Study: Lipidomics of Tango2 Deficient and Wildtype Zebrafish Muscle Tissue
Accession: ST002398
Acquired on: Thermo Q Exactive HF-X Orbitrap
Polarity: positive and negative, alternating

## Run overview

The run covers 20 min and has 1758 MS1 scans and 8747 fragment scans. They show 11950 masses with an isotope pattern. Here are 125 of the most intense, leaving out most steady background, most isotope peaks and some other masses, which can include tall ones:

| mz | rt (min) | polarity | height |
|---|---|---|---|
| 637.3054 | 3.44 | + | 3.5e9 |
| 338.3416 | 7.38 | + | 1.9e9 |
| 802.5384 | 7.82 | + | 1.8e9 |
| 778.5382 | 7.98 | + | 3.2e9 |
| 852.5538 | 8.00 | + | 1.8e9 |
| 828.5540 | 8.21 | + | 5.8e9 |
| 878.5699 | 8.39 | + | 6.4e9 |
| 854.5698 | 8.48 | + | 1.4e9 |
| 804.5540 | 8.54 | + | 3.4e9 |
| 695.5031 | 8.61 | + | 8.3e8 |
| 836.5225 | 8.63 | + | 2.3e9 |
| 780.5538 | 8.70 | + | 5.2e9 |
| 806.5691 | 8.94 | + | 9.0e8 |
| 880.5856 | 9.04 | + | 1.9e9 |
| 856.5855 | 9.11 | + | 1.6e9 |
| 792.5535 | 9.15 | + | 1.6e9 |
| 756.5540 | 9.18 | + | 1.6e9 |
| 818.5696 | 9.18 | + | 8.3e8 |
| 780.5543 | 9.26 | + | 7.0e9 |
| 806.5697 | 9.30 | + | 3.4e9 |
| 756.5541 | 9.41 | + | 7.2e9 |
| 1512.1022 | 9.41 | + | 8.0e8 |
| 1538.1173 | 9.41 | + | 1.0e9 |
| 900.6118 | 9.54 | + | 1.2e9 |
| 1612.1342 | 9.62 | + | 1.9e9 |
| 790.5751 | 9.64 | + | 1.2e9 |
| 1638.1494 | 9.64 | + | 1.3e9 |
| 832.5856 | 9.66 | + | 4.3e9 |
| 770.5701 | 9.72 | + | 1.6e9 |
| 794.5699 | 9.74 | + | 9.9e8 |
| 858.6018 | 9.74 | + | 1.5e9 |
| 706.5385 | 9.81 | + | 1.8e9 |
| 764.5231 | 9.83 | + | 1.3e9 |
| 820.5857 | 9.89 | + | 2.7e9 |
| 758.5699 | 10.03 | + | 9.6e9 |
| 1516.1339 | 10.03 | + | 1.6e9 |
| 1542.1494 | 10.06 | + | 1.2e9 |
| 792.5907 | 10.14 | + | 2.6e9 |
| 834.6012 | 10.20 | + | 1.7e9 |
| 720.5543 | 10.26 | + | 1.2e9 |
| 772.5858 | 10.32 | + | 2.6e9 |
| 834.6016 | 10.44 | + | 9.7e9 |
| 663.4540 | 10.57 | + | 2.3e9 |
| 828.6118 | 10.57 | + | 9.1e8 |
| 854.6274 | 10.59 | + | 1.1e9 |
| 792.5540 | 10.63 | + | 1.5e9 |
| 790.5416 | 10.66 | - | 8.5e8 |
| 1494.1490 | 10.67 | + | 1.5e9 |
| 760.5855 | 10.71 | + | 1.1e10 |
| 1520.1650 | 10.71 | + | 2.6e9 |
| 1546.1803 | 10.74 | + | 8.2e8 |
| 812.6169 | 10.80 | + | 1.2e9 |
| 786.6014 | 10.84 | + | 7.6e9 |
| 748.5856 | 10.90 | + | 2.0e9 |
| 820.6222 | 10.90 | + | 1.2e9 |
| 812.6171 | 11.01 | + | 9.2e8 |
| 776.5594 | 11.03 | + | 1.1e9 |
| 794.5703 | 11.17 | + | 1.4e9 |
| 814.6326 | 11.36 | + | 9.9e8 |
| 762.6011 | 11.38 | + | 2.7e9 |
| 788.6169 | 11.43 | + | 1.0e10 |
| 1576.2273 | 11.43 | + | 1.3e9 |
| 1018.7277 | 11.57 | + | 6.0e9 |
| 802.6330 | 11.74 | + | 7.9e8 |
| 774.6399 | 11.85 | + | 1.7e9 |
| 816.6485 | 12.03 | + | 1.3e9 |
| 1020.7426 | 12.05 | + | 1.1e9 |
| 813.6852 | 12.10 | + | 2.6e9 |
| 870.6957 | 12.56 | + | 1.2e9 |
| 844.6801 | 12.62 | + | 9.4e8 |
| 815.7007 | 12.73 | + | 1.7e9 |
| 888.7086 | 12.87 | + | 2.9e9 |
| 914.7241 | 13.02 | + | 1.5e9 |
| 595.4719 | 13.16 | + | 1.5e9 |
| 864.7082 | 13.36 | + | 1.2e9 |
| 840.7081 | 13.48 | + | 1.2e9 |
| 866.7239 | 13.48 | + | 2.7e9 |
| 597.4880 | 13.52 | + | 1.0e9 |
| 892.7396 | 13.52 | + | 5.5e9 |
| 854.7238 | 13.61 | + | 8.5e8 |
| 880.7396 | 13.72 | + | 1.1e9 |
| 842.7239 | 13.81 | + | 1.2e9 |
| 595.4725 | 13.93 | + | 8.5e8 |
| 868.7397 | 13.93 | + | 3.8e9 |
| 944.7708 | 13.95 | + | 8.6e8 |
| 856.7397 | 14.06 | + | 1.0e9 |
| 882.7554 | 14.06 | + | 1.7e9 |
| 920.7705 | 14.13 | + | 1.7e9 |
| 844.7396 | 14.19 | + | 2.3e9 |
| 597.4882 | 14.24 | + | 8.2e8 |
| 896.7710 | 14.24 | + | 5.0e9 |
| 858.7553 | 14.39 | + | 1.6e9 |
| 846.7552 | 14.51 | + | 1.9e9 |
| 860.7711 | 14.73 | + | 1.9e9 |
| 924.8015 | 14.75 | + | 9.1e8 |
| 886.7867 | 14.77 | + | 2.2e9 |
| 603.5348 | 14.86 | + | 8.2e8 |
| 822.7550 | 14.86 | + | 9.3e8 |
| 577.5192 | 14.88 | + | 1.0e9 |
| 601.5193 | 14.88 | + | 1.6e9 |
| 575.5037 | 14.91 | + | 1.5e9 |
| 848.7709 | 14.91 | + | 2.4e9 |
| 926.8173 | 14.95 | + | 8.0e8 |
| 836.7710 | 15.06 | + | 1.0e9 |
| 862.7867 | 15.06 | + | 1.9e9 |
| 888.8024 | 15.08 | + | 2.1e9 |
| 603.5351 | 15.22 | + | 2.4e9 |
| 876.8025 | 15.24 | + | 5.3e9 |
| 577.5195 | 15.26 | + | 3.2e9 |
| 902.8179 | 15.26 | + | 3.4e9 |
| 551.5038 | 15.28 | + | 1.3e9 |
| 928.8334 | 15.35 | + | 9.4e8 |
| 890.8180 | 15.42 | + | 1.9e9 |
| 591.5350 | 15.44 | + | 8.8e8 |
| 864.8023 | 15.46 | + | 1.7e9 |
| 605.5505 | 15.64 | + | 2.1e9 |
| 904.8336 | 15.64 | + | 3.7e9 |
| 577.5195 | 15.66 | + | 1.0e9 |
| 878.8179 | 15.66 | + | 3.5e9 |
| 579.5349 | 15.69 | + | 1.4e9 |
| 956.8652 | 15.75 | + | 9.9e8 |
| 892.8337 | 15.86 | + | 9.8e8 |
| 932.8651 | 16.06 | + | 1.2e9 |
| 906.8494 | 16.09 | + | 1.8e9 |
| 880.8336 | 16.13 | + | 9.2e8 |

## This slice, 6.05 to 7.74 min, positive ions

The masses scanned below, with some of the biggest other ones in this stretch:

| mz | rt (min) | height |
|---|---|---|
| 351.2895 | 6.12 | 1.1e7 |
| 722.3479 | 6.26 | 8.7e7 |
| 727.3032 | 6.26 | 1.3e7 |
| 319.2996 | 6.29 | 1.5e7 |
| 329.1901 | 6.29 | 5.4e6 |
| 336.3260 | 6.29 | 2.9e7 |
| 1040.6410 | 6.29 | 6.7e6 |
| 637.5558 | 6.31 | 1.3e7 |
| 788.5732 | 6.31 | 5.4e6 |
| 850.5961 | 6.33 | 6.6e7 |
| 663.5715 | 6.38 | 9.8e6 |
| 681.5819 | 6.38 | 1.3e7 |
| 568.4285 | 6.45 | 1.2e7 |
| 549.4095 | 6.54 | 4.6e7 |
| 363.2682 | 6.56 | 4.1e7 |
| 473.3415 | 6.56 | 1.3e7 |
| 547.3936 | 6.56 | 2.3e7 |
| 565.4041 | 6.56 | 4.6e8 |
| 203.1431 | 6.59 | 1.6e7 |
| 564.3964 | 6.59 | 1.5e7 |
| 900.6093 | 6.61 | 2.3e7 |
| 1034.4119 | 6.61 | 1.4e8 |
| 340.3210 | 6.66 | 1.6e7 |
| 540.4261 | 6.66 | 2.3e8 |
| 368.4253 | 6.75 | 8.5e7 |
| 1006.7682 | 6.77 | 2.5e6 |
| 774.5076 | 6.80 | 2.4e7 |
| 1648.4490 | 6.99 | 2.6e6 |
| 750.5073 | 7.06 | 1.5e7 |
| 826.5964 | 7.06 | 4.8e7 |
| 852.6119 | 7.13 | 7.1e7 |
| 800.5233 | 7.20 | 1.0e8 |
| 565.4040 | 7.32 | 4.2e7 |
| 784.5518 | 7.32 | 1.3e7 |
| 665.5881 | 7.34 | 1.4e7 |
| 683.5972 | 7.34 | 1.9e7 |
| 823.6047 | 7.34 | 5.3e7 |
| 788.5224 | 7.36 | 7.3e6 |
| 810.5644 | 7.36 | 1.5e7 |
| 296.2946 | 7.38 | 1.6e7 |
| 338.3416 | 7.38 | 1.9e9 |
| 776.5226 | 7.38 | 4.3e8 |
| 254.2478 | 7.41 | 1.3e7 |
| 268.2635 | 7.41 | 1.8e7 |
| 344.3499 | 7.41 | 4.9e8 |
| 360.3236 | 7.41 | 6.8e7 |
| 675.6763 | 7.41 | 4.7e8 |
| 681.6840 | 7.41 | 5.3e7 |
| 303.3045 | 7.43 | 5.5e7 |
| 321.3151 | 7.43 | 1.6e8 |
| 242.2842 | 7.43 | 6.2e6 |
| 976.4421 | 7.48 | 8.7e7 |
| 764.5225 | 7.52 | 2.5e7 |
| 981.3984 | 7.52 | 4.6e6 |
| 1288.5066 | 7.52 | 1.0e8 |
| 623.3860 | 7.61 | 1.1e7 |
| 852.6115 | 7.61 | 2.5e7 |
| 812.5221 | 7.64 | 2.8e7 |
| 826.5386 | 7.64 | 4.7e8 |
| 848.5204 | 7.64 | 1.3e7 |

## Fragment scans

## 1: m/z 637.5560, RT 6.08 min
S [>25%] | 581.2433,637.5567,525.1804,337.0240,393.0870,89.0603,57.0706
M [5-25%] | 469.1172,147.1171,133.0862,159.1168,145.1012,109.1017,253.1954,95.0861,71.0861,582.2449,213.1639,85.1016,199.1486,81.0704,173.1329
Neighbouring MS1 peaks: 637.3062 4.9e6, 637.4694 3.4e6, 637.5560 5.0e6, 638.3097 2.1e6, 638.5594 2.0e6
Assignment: Tentative composition C43H73O3+. This ion alone may not settle the call. The spectrum may be mixed.

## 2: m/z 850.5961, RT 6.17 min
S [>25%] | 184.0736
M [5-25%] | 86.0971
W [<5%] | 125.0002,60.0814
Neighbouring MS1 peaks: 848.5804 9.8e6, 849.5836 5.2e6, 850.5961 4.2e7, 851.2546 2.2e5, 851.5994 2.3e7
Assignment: Ion C48H85NO9P+, likely [M+H]+ of C48H84NO9P; structure open.
Peak assignments: 86.0971: C5H12N+; 184.0736: C5H15NO4P+

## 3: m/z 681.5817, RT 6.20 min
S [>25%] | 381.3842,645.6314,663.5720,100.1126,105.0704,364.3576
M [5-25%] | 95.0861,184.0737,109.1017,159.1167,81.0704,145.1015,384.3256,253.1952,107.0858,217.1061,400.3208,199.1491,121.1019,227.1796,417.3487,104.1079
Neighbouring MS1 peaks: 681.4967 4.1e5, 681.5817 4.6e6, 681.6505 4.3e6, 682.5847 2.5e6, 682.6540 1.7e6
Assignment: Tentative composition C45H77O4+. This ion alone may not settle the call. Some main peaks are unassigned, so the spectrum may be mixed. The spectrum may be mixed.

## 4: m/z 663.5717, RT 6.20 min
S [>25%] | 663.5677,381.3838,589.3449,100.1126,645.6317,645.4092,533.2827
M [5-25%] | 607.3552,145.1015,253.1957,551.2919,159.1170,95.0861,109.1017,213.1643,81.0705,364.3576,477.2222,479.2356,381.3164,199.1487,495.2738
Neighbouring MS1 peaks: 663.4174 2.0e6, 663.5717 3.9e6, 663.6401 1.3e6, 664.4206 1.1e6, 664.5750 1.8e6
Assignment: Small ions: 159.1170 C12H15+, 145.1015 C11H13+, 109.1017 C8H13+, 100.1126 C6H14N+, 95.0861 C7H11+, 81.0705 C6H9+. The spectrum may be mixed.

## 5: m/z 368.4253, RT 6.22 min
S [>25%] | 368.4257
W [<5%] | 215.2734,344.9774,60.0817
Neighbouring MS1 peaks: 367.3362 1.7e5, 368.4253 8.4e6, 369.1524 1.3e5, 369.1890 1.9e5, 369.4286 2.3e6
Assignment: Tentative composition C25H54N+. This scan alone may not settle the call.

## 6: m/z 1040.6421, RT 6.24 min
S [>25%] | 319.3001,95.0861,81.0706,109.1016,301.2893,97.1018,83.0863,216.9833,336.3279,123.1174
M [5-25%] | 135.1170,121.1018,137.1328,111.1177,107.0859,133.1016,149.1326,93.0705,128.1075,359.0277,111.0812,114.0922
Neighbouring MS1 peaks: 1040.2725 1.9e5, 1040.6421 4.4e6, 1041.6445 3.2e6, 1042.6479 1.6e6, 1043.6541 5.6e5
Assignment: Small ions: 149.1326 C11H17+, 137.1328 C10H17+, 135.1170 C10H15+, 133.1016 C10H13+, 128.1075 C7H14NO+, 123.1174 C9H15+, 121.1018 C9H13+, 114.0922 C6H12NO+, 111.1177 C8H15+, 111.0812 C7H11O+, 109.1016 C8H13+, 107.0859 C8H11+, 97.1018 C7H13+, 95.0861 C7H11+, 93.0705 C7H9+, 83.0863 C6H11+, 81.0706 C6H9+.

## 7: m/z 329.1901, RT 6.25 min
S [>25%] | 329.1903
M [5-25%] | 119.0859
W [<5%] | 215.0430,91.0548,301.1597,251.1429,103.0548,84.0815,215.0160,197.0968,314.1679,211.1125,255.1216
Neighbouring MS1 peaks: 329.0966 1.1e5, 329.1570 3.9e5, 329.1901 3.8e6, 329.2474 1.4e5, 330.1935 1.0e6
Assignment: Ranked ion formulas (unconfirmed): C16H29N2O3S+, score 0.13. Neutral losses: C2H4 to 301.1597, C6H6 to 251.1429. Small ions: 119.0859 C9H11+, 103.0548 C8H7+, 91.0548 C7H7+, 84.0815 C5H10N+.

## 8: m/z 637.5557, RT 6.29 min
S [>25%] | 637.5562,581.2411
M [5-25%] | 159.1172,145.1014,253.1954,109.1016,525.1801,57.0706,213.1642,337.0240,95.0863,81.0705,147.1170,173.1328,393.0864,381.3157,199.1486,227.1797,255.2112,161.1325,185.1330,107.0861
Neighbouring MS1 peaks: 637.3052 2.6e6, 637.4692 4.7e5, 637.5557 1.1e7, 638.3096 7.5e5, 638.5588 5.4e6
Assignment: Tentative composition C43H73O3+. This ion alone may not settle the call.
Peak assignments: 57.0706: C4H9+; 81.0705: C6H9+; 95.0863: C7H11+; 107.0861: C8H11+; 109.1016: C8H13+; 145.1014: C11H13+; 147.1170: C11H15+; 159.1172: C12H15+; 161.1325: C12H17+; 173.1328: C13H17+; 185.1330: C14H17+; 199.1486: C15H19+; 213.1642: C16H21+; 227.1797: C17H23+; 253.1954: C19H25+; 255.2112: C19H27+; 381.3157: C27H41O+; 637.5562: precursor

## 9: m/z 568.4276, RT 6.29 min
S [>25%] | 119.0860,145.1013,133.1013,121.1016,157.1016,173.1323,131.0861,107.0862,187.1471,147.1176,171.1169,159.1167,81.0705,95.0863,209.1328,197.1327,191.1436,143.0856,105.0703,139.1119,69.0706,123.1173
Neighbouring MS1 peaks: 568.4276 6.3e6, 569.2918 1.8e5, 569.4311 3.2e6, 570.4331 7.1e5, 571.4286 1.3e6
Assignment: Small ions: 157.1016 C12H13+, 147.1176 C11H15+, 145.1013 C11H13+, 143.0856 C11H11+, 133.1013 C10H13+, 131.0861 C10H11+, 123.1173 C9H15+, 121.1016 C9H13+, 119.0860 C9H11+, 107.0862 C8H11+, 105.0703 C8H9+, 95.0863 C7H11+, 81.0705 C6H9+, 69.0706 C5H9+.

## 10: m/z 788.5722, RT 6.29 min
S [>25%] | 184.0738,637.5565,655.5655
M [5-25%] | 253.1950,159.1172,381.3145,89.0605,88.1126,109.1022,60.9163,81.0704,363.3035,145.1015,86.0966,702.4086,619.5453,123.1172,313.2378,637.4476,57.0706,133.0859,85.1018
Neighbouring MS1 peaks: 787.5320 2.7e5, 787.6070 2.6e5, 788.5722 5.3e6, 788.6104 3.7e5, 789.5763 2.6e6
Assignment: Small ions: 159.1172 C12H15+, 145.1015 C11H13+, 123.1172 C9H15+, 109.1022 C8H13+, 89.0605 C4H9O2+, 88.1126 C5H14N+, 86.0966 C5H12N+, 85.1018 C6H13+, 81.0704 C6H9+, 57.0706 C4H9+.

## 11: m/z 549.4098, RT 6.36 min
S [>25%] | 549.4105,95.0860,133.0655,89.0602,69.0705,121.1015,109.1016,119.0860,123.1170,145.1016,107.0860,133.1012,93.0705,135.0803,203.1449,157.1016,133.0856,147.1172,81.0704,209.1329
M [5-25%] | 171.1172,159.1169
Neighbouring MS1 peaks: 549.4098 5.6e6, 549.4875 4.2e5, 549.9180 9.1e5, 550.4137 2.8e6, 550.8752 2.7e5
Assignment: Tentative composition C40H53O+. Class: Prenol lipids. This scan alone may not settle the call.
Peak assignments: 69.0705: C5H9+; 81.0704: C6H9+; 93.0705: C7H9+; 95.0860: C7H11+; 107.0860: C8H11+; 109.1016: C8H13+; 119.0860: C9H11+; 121.1015: C9H13+; 123.1170: C9H15+; 133.0655: C9H9O+; 133.1012: C10H13+; 135.0803: C9H11O+; 145.1016: C11H13+; 147.1172: C11H15+; 157.1016: C12H13+; 159.1169: C12H15+; 171.1172: C13H15+; 203.1449: C14H19O+; 209.1329: C16H17+; 549.4105: precursor

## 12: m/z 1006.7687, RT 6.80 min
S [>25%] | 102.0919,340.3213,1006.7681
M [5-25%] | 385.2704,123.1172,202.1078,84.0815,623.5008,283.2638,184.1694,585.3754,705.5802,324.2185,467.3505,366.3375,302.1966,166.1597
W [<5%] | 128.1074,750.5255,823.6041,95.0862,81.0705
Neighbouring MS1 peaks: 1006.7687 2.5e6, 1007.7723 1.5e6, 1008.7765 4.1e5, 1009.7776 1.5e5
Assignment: Small ions: 166.1597 C11H20N+, 123.1172 C9H15+, 102.0919 C5H12NO+, 84.0815 C5H10N+.

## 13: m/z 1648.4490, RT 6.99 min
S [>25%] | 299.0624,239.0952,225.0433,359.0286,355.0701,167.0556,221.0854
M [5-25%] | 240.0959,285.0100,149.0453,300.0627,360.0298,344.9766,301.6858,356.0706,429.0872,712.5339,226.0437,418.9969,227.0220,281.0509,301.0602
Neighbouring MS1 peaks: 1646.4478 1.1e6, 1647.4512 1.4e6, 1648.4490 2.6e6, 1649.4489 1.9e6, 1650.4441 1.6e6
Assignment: Reads as siloxane background ion.

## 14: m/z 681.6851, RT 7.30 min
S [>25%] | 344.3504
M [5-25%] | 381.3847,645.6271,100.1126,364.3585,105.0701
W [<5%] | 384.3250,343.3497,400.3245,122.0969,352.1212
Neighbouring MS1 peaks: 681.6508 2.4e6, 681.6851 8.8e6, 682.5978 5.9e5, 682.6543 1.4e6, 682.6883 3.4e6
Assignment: Small ions: 105.0701 C8H9+, 100.1126 C6H14N+.

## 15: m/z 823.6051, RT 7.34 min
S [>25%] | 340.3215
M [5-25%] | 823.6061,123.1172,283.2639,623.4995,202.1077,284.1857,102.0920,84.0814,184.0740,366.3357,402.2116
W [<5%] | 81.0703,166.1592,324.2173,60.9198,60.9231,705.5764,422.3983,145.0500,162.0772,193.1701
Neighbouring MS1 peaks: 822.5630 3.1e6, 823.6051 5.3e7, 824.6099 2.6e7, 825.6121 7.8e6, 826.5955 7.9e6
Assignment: Small ions: 123.1172 C9H15+, 102.0920 C5H12NO+, 84.0814 C5H10N+.

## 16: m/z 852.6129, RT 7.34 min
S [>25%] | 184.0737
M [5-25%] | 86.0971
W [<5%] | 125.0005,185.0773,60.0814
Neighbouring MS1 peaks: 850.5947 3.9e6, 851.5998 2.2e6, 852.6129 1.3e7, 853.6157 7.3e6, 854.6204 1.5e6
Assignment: Likely the lipid PC 40:5;O (C48H86NO9P, [M+H]+).
Peak assignments: 86.0971: C5H12N+; 184.0737: C5H15NO4P+

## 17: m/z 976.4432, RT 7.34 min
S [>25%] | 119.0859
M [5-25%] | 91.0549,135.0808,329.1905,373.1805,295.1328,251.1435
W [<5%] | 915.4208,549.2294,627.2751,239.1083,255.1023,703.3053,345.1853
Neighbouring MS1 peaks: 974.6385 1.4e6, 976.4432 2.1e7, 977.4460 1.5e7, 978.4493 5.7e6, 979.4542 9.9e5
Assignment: Small ions: 135.0808 C9H11O+, 119.0859 C9H11+, 91.0549 C7H7+.

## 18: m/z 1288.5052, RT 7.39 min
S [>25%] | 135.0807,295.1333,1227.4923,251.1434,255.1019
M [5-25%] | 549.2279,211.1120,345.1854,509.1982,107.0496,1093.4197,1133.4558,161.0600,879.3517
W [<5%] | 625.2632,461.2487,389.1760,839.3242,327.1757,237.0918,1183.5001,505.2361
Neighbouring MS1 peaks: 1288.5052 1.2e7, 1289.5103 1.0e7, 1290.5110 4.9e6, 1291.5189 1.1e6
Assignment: Small ions: 135.0807 C9H11O+, 107.0496 C7H7O+.

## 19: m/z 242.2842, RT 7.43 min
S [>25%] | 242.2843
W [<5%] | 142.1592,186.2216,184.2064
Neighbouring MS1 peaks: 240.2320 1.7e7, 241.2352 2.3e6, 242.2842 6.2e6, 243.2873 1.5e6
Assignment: Tentatively Tetrabutylammonium, CCCC[N+](CCCC)(CCCC)CCCC (C16H36N, [M]+). Class: Organonitrogen compounds.
Candidates for C16H36N [M]+, with the chance of each: 0.54 Tetrabutylammonium, CCCC[N+](CCCC)(CCCC)CCCC; 0.46 something else
Peak assignments: 142.1592: C9H20N+; 184.2064: C12H26N+ loss of C4H10; 186.2216: C12H28N+ loss of C4H8; 242.2843: precursor

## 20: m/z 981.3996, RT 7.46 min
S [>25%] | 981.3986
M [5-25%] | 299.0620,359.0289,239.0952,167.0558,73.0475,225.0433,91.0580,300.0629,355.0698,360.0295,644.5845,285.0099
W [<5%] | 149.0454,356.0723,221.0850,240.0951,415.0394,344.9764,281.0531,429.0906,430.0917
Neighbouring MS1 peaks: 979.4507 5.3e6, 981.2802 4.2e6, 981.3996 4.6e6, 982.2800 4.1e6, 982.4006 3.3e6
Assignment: Small ions: 149.0454 C5H9O5+.

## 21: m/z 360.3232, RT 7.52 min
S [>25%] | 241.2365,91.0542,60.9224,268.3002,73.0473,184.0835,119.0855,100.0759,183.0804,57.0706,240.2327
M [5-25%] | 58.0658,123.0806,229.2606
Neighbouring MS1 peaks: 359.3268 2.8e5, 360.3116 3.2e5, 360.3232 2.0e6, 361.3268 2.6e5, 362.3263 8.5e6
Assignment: Ion formula C22H43NNaO+; adduct and structure open. This ion alone may not settle the call.
Peak assignments: 57.0706: C4H9+; 58.0658: C3H8N+; 91.0542: C7H7+; 100.0759: C5H10NO+; 119.0855: C9H11+; 123.0806: C8H11O+; 240.2327: C15H30NO+; 268.3002: C18H38N+ loss of C4H5NaO

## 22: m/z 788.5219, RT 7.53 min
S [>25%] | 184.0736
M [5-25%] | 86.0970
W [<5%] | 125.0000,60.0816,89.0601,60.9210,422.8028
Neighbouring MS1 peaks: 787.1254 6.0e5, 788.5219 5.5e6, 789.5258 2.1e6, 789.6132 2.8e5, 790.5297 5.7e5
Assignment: Tentative composition C45H75NO8P+. This scan alone may not settle the call.
Peak assignments: 86.0970: C5H12N+; 184.0736: C5H15NO4P+

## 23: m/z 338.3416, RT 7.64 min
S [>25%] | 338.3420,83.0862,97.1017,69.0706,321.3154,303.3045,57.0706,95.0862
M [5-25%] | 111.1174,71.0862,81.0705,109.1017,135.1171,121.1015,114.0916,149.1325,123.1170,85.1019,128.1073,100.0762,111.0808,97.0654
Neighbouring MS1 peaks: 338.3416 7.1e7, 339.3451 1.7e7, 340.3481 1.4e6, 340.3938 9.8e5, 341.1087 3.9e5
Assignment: Elutes with scan 21, and together they fit one molecule, C22H43NO, as [M+Na]+ there and [M+H]+ here. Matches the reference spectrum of FA 22:1 amide: C22H43NO, ion [M+H]+.
Peak assignments: 57.0706: C4H9+; 69.0706: C5H9+; 71.0862: C5H11+; 81.0705: C6H9+; 83.0862: C6H11+; 85.1019: C6H13+; 95.0862: C7H11+; 97.0654: C6H9O+; 97.1017: C7H13+; 100.0762: C5H10NO+; 109.1017: C8H13+; 111.0808: C7H11O+; 111.1174: C8H15+; 114.0916: C6H12NO+; 121.1015: C9H13+; 123.1170: C9H15+; 128.1073: C7H14NO+; 135.1171: C10H15+; 149.1325: C11H17+; 338.3420: precursor

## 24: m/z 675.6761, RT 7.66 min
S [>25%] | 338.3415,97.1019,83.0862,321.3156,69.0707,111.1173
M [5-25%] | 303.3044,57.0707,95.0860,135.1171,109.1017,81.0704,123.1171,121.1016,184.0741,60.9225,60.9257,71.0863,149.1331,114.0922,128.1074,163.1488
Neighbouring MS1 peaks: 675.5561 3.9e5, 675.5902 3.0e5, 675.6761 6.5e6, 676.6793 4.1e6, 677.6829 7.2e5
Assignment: Elutes with scan 23, and together they fit one molecule, C22H43NO, as [M+H]+ there and [2M+H]+ here. The ion is then C44H87N2O2+.
Peak assignments: 57.0707: C4H9+; 69.0707: C5H9+; 71.0863: C5H11+; 81.0704: C6H9+; 83.0862: C6H11+; 95.0860: C7H11+; 97.1019: C7H13+; 109.1017: C8H13+; 111.1173: C8H15+; 114.0922: C6H12NO+; 121.1016: C9H13+; 123.1171: C9H15+; 128.1074: C7H14NO+; 135.1171: C10H15+; 149.1331: C11H17+; 163.1488: C12H19+; 321.3156: C22H41O+

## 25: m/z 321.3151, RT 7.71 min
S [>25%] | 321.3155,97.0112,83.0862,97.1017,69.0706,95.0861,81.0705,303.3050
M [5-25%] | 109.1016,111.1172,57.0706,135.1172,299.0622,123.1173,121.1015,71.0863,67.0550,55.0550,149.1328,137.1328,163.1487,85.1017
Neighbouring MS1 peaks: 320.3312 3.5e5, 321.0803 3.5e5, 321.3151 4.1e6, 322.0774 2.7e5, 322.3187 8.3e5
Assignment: Comes out with scan 23, and the two masses fit one molecule, C22H43NO, as [M+H]+ there and [M+H-NH3]+ here. That would make the ion C22H41O+.
Peak assignments: 55.0550: C4H7+; 57.0706: C4H9+; 67.0550: C5H7+; 69.0706: C5H9+; 71.0863: C5H11+; 81.0705: C6H9+; 83.0862: C6H11+; 85.1017: C6H13+; 95.0861: C7H11+; 97.1017: C7H13+; 109.1016: C8H13+; 111.1172: C8H15+; 121.1015: C9H13+; 123.1173: C9H15+; 135.1172: C10H15+; 137.1328: C10H17+; 149.1328: C11H17+; 163.1487: C12H19+; 303.3050: C22H39+ loss of H2O; 321.3155: precursor

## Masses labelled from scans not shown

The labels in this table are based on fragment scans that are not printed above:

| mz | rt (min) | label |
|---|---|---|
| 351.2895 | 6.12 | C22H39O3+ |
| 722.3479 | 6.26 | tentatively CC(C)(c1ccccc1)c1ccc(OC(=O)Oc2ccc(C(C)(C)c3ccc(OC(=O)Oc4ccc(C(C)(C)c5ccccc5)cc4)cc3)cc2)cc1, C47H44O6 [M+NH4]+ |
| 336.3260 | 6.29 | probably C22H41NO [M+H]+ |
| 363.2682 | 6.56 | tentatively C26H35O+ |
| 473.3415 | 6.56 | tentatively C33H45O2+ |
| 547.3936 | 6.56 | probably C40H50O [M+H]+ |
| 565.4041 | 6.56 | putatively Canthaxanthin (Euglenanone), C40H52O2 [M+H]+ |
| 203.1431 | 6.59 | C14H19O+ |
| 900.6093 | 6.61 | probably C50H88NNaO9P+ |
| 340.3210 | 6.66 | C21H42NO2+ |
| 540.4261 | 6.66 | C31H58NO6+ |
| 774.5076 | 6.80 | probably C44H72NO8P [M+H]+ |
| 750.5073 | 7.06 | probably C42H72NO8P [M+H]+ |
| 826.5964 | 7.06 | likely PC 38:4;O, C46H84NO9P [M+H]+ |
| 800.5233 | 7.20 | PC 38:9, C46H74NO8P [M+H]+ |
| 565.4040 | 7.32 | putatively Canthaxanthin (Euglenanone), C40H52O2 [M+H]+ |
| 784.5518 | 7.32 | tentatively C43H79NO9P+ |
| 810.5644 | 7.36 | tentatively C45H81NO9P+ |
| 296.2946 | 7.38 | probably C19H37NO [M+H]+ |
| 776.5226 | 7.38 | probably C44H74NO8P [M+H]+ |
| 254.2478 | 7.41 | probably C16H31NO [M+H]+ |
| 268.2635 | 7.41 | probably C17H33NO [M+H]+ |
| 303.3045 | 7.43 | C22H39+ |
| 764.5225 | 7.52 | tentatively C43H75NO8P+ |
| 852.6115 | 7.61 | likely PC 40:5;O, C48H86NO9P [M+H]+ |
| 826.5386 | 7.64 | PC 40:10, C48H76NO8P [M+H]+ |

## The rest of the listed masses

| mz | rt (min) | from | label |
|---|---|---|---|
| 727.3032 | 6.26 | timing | probably [M+Na]+ of the molecule that gives 722.3479 (C47H44O6) |
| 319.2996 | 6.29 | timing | probably [M+H-NH3]+ of the molecule that gives 336.3260 (C22H41NO) |
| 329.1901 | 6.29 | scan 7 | not assigned |
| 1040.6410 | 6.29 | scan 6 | not assigned |
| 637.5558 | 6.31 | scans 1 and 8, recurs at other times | tentatively C43H73O3+ (the spectrum may be mixed) (perhaps background, or a peak's tail) |
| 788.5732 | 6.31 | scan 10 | not assigned |
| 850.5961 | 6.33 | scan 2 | probably C48H84NO9P [M+H]+ |
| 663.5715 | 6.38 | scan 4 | not assigned |
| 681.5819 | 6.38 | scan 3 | tentatively C45H77O4+ (the spectrum may be mixed) |
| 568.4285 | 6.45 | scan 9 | not assigned |
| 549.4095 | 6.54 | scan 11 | tentatively C40H53O+ |
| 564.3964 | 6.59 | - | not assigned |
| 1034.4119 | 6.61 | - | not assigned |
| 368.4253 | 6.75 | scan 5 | tentatively C25H54N+ |
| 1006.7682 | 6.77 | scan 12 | not assigned |
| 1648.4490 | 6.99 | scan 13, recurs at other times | probably a siloxane background ion (perhaps background, or a peak's tail) |
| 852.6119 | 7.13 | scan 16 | likely PC 40:5;O, C48H86NO9P [M+H]+ |
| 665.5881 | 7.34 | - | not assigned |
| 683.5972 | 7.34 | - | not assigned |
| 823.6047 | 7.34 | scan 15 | not assigned |
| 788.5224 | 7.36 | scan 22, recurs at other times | tentatively C45H75NO8P+ (perhaps background, or a peak's tail) |
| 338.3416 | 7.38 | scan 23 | putatively FA 22:1 amide, C22H43NO [M+H]+, usually a lab contaminant |
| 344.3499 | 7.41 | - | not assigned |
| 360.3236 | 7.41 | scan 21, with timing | probably [M+Na]+ of the molecule that gives 338.3416 (putatively FA 22:1 amide), usually a lab contaminant |
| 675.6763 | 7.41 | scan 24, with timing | probably [2M+H]+ of the molecule that gives 338.3416 (putatively FA 22:1 amide), usually a lab contaminant |
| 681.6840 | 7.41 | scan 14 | not assigned |
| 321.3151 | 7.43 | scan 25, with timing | probably [M+H-NH3]+ of the molecule that gives 338.3416 (putatively FA 22:1 amide), usually a lab contaminant |
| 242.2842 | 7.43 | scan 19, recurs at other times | tentatively Tetrabutylammonium, C16H36N [M]+, usually a lab contaminant (perhaps background, or a peak's tail) |
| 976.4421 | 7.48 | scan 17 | not assigned |
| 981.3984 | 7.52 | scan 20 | not assigned |
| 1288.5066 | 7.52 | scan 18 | not assigned |
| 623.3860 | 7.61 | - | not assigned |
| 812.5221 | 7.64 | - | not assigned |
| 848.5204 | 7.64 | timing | probably [M+Na]+ of the molecule that gives 826.5386 (PC 40:10) |

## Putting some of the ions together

- At 6.26 min, 2 masses probably come from one molecule, tentatively CC(C)(c1ccccc1)c1ccc(OC(=O)Oc2ccc(C(C)(C)c3ccc(OC(=O)Oc4ccc(C(C)(C)c5ccccc5)cc4)cc3)cc2)cc1 (C47H44O6): 722.3479 [M+NH4]+ and 727.3032 [M+Na]+.
- At 6.29 min, 2 masses probably come from one molecule, C22H41NO: 336.3260 [M+H]+ and 319.2996 [M+H-NH3]+.
- At 7.38 min, 4 masses probably come from one molecule, putatively FA 22:1 amide (C22H43NO), usually a lab contaminant: 338.3416 [M+H]+, 360.3236 [M+Na]+, 675.6763 [2M+H]+ and 321.3151 [M+H-NH3]+.
- At 7.64 min, 2 masses probably come from one molecule, PC 40:10 (C48H76NO8P): 826.5386 [M+H]+ and 848.5204 [M+Na]+.